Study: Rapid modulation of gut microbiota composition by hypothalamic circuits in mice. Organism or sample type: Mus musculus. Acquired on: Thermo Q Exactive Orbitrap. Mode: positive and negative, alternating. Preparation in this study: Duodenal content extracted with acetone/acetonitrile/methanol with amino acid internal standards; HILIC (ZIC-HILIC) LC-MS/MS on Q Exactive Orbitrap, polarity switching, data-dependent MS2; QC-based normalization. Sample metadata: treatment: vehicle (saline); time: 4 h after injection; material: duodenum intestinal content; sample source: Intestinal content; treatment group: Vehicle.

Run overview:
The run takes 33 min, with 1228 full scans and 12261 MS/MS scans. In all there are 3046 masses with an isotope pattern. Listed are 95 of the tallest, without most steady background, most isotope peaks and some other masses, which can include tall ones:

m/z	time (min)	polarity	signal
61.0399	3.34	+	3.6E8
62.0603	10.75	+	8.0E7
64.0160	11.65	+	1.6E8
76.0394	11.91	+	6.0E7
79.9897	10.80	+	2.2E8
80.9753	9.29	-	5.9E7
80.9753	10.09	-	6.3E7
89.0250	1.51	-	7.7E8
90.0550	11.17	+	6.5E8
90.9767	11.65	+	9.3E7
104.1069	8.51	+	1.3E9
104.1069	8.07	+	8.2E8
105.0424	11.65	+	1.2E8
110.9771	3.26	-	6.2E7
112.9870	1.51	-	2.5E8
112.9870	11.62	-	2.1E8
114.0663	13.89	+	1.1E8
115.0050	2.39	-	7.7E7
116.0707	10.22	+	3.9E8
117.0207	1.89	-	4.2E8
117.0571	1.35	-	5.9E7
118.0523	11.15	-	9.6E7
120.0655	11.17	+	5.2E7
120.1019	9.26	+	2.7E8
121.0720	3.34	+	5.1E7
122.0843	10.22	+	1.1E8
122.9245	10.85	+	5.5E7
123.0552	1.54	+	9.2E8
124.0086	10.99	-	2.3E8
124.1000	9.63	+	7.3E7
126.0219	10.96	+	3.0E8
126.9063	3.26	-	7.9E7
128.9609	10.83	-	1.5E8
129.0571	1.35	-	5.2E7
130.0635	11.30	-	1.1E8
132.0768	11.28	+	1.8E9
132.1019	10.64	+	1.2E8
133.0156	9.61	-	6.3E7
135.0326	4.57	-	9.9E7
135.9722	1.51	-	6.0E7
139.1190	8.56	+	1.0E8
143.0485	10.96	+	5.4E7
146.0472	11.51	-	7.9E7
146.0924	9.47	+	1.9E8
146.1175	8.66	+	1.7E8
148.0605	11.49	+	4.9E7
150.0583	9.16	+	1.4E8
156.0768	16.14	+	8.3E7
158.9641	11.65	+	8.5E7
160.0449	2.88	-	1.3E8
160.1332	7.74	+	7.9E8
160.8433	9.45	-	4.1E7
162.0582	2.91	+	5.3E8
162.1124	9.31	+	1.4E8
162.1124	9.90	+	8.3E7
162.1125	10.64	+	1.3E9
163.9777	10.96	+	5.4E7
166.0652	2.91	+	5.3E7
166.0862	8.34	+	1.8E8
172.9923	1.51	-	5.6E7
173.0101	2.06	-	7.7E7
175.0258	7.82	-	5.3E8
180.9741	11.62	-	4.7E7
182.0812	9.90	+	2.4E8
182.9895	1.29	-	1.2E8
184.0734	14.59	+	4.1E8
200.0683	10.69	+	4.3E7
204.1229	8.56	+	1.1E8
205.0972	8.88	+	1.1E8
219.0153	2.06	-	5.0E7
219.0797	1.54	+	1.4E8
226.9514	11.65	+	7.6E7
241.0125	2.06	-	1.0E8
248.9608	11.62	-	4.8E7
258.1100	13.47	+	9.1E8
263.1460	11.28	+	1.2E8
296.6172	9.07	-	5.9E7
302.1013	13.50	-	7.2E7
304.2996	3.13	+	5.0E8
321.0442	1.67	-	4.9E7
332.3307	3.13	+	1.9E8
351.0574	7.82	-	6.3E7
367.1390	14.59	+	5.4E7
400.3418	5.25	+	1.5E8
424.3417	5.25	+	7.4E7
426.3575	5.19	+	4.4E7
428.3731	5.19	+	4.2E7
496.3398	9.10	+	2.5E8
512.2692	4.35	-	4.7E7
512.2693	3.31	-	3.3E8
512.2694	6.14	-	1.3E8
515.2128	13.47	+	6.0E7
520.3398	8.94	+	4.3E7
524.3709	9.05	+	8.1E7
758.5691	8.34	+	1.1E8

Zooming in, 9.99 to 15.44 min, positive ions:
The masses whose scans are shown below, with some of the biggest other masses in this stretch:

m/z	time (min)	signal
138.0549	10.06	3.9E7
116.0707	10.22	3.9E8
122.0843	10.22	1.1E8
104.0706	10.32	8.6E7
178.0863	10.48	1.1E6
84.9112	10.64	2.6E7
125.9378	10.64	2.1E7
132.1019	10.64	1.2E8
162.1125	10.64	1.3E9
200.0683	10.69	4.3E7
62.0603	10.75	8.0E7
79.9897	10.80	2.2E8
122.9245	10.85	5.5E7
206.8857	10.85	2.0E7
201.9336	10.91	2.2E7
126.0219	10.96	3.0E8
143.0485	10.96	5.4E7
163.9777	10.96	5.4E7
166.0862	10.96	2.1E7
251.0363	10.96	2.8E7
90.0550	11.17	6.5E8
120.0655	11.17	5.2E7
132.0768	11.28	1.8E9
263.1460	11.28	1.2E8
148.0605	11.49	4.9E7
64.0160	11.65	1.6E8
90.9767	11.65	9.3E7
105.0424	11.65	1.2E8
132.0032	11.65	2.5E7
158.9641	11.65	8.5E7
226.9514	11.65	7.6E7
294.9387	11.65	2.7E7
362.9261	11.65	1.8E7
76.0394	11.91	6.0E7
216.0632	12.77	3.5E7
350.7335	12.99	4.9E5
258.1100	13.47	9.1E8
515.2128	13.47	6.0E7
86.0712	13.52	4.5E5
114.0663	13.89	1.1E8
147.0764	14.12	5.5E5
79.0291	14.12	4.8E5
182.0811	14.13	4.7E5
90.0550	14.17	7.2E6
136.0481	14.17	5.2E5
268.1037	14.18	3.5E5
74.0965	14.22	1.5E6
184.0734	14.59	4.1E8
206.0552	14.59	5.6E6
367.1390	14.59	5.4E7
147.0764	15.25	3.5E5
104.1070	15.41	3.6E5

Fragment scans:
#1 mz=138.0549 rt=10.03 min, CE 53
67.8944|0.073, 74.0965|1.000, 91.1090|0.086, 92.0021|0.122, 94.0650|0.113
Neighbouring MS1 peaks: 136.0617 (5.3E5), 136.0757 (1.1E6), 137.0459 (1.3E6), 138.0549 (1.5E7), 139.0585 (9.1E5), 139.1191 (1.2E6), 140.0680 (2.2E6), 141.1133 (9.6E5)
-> Ion formula probably C7H8NO2+. Some main peaks are unassigned, so the spectrum may be mixed.

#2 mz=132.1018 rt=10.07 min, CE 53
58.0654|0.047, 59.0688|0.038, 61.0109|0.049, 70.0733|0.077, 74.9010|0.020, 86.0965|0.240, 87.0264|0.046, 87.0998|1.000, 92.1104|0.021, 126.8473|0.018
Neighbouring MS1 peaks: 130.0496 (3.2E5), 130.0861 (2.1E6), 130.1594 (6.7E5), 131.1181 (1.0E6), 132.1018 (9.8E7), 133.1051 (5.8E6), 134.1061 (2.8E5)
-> Ion C6H14NO2+, likely [M+H]+ of C6H13NO2; structure open. Some main peaks are unassigned, so the spectrum may be mixed.

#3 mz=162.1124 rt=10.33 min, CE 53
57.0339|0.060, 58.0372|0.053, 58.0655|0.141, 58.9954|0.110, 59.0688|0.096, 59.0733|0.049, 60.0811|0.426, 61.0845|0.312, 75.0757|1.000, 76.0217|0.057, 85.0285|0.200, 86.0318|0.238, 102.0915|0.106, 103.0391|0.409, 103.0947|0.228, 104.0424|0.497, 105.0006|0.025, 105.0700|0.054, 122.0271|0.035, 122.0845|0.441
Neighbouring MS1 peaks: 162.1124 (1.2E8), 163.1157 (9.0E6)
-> The ion is C7H16NO3+. Some main peaks are unassigned, so the spectrum may be mixed.

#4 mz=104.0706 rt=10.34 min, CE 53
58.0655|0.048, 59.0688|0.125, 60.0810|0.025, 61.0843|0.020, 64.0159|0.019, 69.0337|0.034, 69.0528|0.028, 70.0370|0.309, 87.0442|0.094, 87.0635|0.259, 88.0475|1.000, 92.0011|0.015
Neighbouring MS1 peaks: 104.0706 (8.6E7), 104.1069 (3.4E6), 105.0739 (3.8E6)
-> The ion is C4H10NO2+. Some main peaks are unassigned, so the spectrum may be mixed.

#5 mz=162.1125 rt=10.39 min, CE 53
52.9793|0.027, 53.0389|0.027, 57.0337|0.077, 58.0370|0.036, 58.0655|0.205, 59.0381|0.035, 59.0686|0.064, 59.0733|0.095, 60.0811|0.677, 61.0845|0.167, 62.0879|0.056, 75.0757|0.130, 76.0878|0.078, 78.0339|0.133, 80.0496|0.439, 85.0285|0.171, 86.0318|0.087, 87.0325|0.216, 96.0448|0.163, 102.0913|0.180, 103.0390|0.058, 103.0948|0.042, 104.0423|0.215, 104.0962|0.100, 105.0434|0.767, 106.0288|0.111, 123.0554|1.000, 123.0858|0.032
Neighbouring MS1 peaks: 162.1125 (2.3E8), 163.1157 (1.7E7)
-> The ion is C7H16NO3+.

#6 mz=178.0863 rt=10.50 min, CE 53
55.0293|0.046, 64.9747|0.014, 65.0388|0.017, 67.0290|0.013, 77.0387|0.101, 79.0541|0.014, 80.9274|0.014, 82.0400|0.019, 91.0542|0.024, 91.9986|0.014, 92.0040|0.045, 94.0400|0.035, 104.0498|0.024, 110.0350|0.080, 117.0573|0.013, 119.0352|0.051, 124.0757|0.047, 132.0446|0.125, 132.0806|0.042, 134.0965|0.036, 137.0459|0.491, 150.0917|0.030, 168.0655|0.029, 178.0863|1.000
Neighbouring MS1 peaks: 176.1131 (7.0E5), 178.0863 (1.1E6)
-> Ion formula probably C10H12NO2+. This ion alone may not settle the call.

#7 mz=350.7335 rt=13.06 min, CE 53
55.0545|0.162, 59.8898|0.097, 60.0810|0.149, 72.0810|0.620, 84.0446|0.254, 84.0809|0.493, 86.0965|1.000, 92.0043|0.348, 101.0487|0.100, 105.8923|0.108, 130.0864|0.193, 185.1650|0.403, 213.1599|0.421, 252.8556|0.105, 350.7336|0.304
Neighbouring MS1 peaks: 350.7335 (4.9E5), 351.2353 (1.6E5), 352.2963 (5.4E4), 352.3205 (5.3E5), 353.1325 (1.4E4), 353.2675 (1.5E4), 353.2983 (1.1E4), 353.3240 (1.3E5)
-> Small ions: 130.0864 C6H12NO2+, 86.0965 C5H12N+, 84.0809 C5H10N+, 84.0446 C4H6NO+, 72.0810 C4H10N+.

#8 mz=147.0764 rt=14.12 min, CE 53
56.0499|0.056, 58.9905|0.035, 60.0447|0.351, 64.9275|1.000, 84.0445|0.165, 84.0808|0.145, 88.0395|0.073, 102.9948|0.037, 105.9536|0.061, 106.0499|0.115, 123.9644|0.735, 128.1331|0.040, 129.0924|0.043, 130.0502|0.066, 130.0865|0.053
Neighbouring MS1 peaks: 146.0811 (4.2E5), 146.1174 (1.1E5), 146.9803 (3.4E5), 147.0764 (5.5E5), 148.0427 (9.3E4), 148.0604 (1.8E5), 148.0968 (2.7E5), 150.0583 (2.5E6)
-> The ion is C5H11N2O3+. Some main peaks are unassigned, so the spectrum may be mixed.

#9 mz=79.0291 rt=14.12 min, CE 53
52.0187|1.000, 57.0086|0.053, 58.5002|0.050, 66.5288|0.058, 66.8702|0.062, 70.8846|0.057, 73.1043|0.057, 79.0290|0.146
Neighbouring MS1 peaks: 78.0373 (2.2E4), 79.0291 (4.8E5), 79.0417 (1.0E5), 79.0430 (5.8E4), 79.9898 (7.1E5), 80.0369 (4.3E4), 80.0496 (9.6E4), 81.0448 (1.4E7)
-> Ion C4H3N2+, likely [M+H]+ of C4H2N2; structure open. Estimated probability 0.94.
Structure candidates for C4H2N2 [M+H]+, most likely first:
  0.25 fumaronitrile, N#CC=CC#N
  0.05 2-methylidenepropanedinitrile, C=C(C#N)C#N
  0.70 other

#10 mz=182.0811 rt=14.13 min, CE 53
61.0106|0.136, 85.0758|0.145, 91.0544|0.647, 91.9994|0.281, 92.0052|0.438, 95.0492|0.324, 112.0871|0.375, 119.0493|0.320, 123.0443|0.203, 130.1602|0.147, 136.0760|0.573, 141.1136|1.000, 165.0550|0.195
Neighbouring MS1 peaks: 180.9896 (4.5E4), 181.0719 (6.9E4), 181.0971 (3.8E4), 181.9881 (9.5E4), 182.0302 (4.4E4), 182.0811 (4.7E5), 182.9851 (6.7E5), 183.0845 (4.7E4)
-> The ion is C9H12NO3+.

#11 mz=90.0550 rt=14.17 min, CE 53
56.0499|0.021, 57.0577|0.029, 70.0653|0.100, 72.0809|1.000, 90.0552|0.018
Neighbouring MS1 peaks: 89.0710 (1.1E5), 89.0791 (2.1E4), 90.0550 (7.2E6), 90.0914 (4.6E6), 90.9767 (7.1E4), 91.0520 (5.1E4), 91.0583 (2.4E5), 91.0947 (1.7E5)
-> Ion formula probably C3H8NO2+. Possibly formed in the source. Some main peaks are unassigned, so the spectrum may be mixed.

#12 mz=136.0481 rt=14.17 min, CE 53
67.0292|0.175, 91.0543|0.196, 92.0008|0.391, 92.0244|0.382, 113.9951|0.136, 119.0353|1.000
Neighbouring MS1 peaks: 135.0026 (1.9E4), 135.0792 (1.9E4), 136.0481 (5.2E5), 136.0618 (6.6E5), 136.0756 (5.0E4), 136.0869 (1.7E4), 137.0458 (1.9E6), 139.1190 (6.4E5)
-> Small ions: 92.0244 C4H2N3+, 67.0292 C3H3N2+. The spectrum may be mixed.

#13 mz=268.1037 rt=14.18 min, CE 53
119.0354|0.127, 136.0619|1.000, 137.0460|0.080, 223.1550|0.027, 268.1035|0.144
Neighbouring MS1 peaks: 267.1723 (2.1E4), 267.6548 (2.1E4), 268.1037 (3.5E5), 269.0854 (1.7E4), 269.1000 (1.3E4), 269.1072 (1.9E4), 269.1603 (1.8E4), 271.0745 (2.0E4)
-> Likely Adenosine, Nc1ncnc2c1ncn2C1OC(CO)C(O)C1O (C10H13N5O4, [M+H]+). Estimated probability 0.84.
Structure candidates for C10H13N5O4 [M+H]+, most likely first:
  0.84 Adenosine, Nc1ncnc2c1ncn2C1OC(CO)C(O)C1O
  0.16 other

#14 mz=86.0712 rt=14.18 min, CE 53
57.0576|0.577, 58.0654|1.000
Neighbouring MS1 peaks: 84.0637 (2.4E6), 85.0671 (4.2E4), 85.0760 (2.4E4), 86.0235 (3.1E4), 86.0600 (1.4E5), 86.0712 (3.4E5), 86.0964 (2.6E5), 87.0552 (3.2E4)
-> Ion C3H8N3+, likely [M+H]+ of C3H7N3; structure open. The spectrum may be mixed.

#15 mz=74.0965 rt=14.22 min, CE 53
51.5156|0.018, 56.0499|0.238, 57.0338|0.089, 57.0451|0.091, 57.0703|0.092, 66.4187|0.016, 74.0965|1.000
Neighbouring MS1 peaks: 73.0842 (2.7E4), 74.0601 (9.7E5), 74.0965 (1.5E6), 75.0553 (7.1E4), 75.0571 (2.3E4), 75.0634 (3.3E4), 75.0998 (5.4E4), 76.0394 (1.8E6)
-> Ion formula probably C4H12N+.

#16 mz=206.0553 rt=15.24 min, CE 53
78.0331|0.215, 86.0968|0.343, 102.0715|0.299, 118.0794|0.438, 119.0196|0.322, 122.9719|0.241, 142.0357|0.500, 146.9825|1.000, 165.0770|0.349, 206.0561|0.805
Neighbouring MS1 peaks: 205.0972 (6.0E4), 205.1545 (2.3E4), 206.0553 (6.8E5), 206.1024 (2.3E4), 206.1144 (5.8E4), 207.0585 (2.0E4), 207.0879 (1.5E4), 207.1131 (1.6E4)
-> Tentatively Phosphocholine, C[N+](C)(C)CCOP(=O)([O-])O (C5H14NO4P, [M+Na]+).

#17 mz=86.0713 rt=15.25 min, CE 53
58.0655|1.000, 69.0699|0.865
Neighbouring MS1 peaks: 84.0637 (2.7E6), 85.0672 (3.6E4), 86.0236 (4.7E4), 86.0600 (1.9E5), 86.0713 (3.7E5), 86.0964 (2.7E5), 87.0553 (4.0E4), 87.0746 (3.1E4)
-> Ion C3H8N3+, likely [M+H]+ of C3H7N3; structure open. The spectrum may be mixed.

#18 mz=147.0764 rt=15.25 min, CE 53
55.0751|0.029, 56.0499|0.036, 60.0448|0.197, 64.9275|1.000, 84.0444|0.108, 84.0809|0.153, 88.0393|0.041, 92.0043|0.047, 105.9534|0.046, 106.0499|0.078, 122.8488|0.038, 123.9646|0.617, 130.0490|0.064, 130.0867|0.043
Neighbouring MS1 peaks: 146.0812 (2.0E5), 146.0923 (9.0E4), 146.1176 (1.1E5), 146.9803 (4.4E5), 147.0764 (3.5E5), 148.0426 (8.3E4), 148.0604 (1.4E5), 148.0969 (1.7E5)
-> The ion is C5H11N2O3+. Some main peaks are unassigned, so the spectrum may be mixed. The spectrum may be mixed.

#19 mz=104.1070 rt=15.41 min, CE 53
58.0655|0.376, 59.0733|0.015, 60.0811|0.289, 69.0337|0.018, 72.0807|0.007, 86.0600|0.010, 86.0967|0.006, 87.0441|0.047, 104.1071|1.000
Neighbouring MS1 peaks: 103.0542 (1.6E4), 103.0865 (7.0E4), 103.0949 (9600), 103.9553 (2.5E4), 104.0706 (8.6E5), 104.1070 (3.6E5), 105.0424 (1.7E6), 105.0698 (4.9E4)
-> [M]+ of C5H14NO; a weak lead is Choline, C[N+](C)(C)CCO or something close to it. Estimated probability 0.61. The spectrum may be mixed.
Structure candidates for C5H14NO [M]+, most likely first:
  0.46 Choline, C[N+](C)(C)CCO
  0.54 other

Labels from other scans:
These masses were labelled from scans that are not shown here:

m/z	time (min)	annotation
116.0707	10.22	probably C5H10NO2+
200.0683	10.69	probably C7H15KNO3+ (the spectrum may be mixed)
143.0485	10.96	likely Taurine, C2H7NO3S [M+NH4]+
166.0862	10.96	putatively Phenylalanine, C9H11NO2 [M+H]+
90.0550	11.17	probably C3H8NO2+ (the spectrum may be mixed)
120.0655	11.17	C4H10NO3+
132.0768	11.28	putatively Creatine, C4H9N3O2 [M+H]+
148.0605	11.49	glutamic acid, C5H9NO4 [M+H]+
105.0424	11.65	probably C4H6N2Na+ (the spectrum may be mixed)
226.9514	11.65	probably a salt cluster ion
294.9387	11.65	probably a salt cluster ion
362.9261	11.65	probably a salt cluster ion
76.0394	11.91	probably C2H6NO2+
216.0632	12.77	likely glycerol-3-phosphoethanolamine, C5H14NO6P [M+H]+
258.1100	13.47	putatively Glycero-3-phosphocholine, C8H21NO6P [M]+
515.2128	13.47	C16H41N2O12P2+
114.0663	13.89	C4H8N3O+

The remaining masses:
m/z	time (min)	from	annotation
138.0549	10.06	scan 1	tentatively C7H8NO2+ (the spectrum may be mixed)
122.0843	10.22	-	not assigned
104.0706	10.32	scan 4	probably C4H10NO2+ (the spectrum may be mixed)
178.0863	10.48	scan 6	tentatively C10H12NO2+
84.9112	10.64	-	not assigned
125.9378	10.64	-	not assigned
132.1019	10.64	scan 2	probably C6H13NO2 [M+H]+ (the spectrum may be mixed)
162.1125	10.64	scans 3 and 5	probably C7H16NO3+ (the spectrum may be mixed)
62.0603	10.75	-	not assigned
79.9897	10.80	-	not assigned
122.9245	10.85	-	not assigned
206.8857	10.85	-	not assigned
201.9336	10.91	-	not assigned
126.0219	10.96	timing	probably [M+H]+ of the molecule that gives 143.0485 (likely Taurine)
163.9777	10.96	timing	probably [M+K]+ of the molecule that gives 143.0485 (likely Taurine)
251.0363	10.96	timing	probably [2M+H]+ of the molecule that gives 143.0485 (likely Taurine)
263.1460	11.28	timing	probably [2M+H]+ of the molecule that gives 132.0768 (putatively Creatine)
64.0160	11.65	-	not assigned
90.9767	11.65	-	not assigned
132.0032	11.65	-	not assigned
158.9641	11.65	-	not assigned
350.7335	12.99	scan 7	not assigned
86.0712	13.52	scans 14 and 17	probably C3H7N3 [M+H]+ (the spectrum may be mixed)
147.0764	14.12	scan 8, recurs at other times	probably C5H11N2O3+ (the spectrum may be mixed) (perhaps background, or a peak's tail)
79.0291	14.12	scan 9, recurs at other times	probably C4H2N2 [M+H]+ (perhaps background, or a peak's tail)
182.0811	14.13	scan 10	probably C9H12NO3+
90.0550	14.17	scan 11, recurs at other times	tentatively C3H8NO2+ (the spectrum may be mixed) (perhaps background, or a peak's tail)
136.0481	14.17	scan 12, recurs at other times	not assigned (perhaps background, or a peak's tail)
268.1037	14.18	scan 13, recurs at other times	likely Adenosine, C10H13N5O4 [M+H]+ (perhaps background, or a peak's tail)
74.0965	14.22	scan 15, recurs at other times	tentatively C4H12N+ (perhaps background, or a peak's tail)
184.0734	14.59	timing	probably [M+H]+ of the molecule that gives 206.0552 (tentatively Phosphocholine)
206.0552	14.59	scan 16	tentatively Phosphocholine, C5H14NO4P [M+Na]+
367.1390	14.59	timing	probably [2M+H]+ of the molecule that gives 206.0552 (tentatively Phosphocholine)
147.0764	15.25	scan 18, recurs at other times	probably C5H11N2O3+ (the spectrum may be mixed) (perhaps background, or a peak's tail)
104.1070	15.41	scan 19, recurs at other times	tentatively Choline or an isomer, C5H14NO [M]+ (the spectrum may be mixed) (perhaps background, or a peak's tail)

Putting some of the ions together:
- At 10.96 min, 4 masses probably come from one molecule, likely Taurine (C2H7NO3S): 143.0485 [M+NH4]+, 126.0219 [M+H]+, 163.9777 [M+K]+ and 251.0363 [2M+H]+.
- At 11.28 min, 2 masses probably come from one molecule, putatively Creatine (C4H9N3O2): 132.0768 [M+H]+ and 263.1460 [2M+H]+.
- At 14.59 min, 3 masses probably come from one molecule, tentatively Phosphocholine (C5H14NO4P): 206.0552 [M+Na]+, 184.0734 [M+H]+ and 367.1390 [2M+H]+.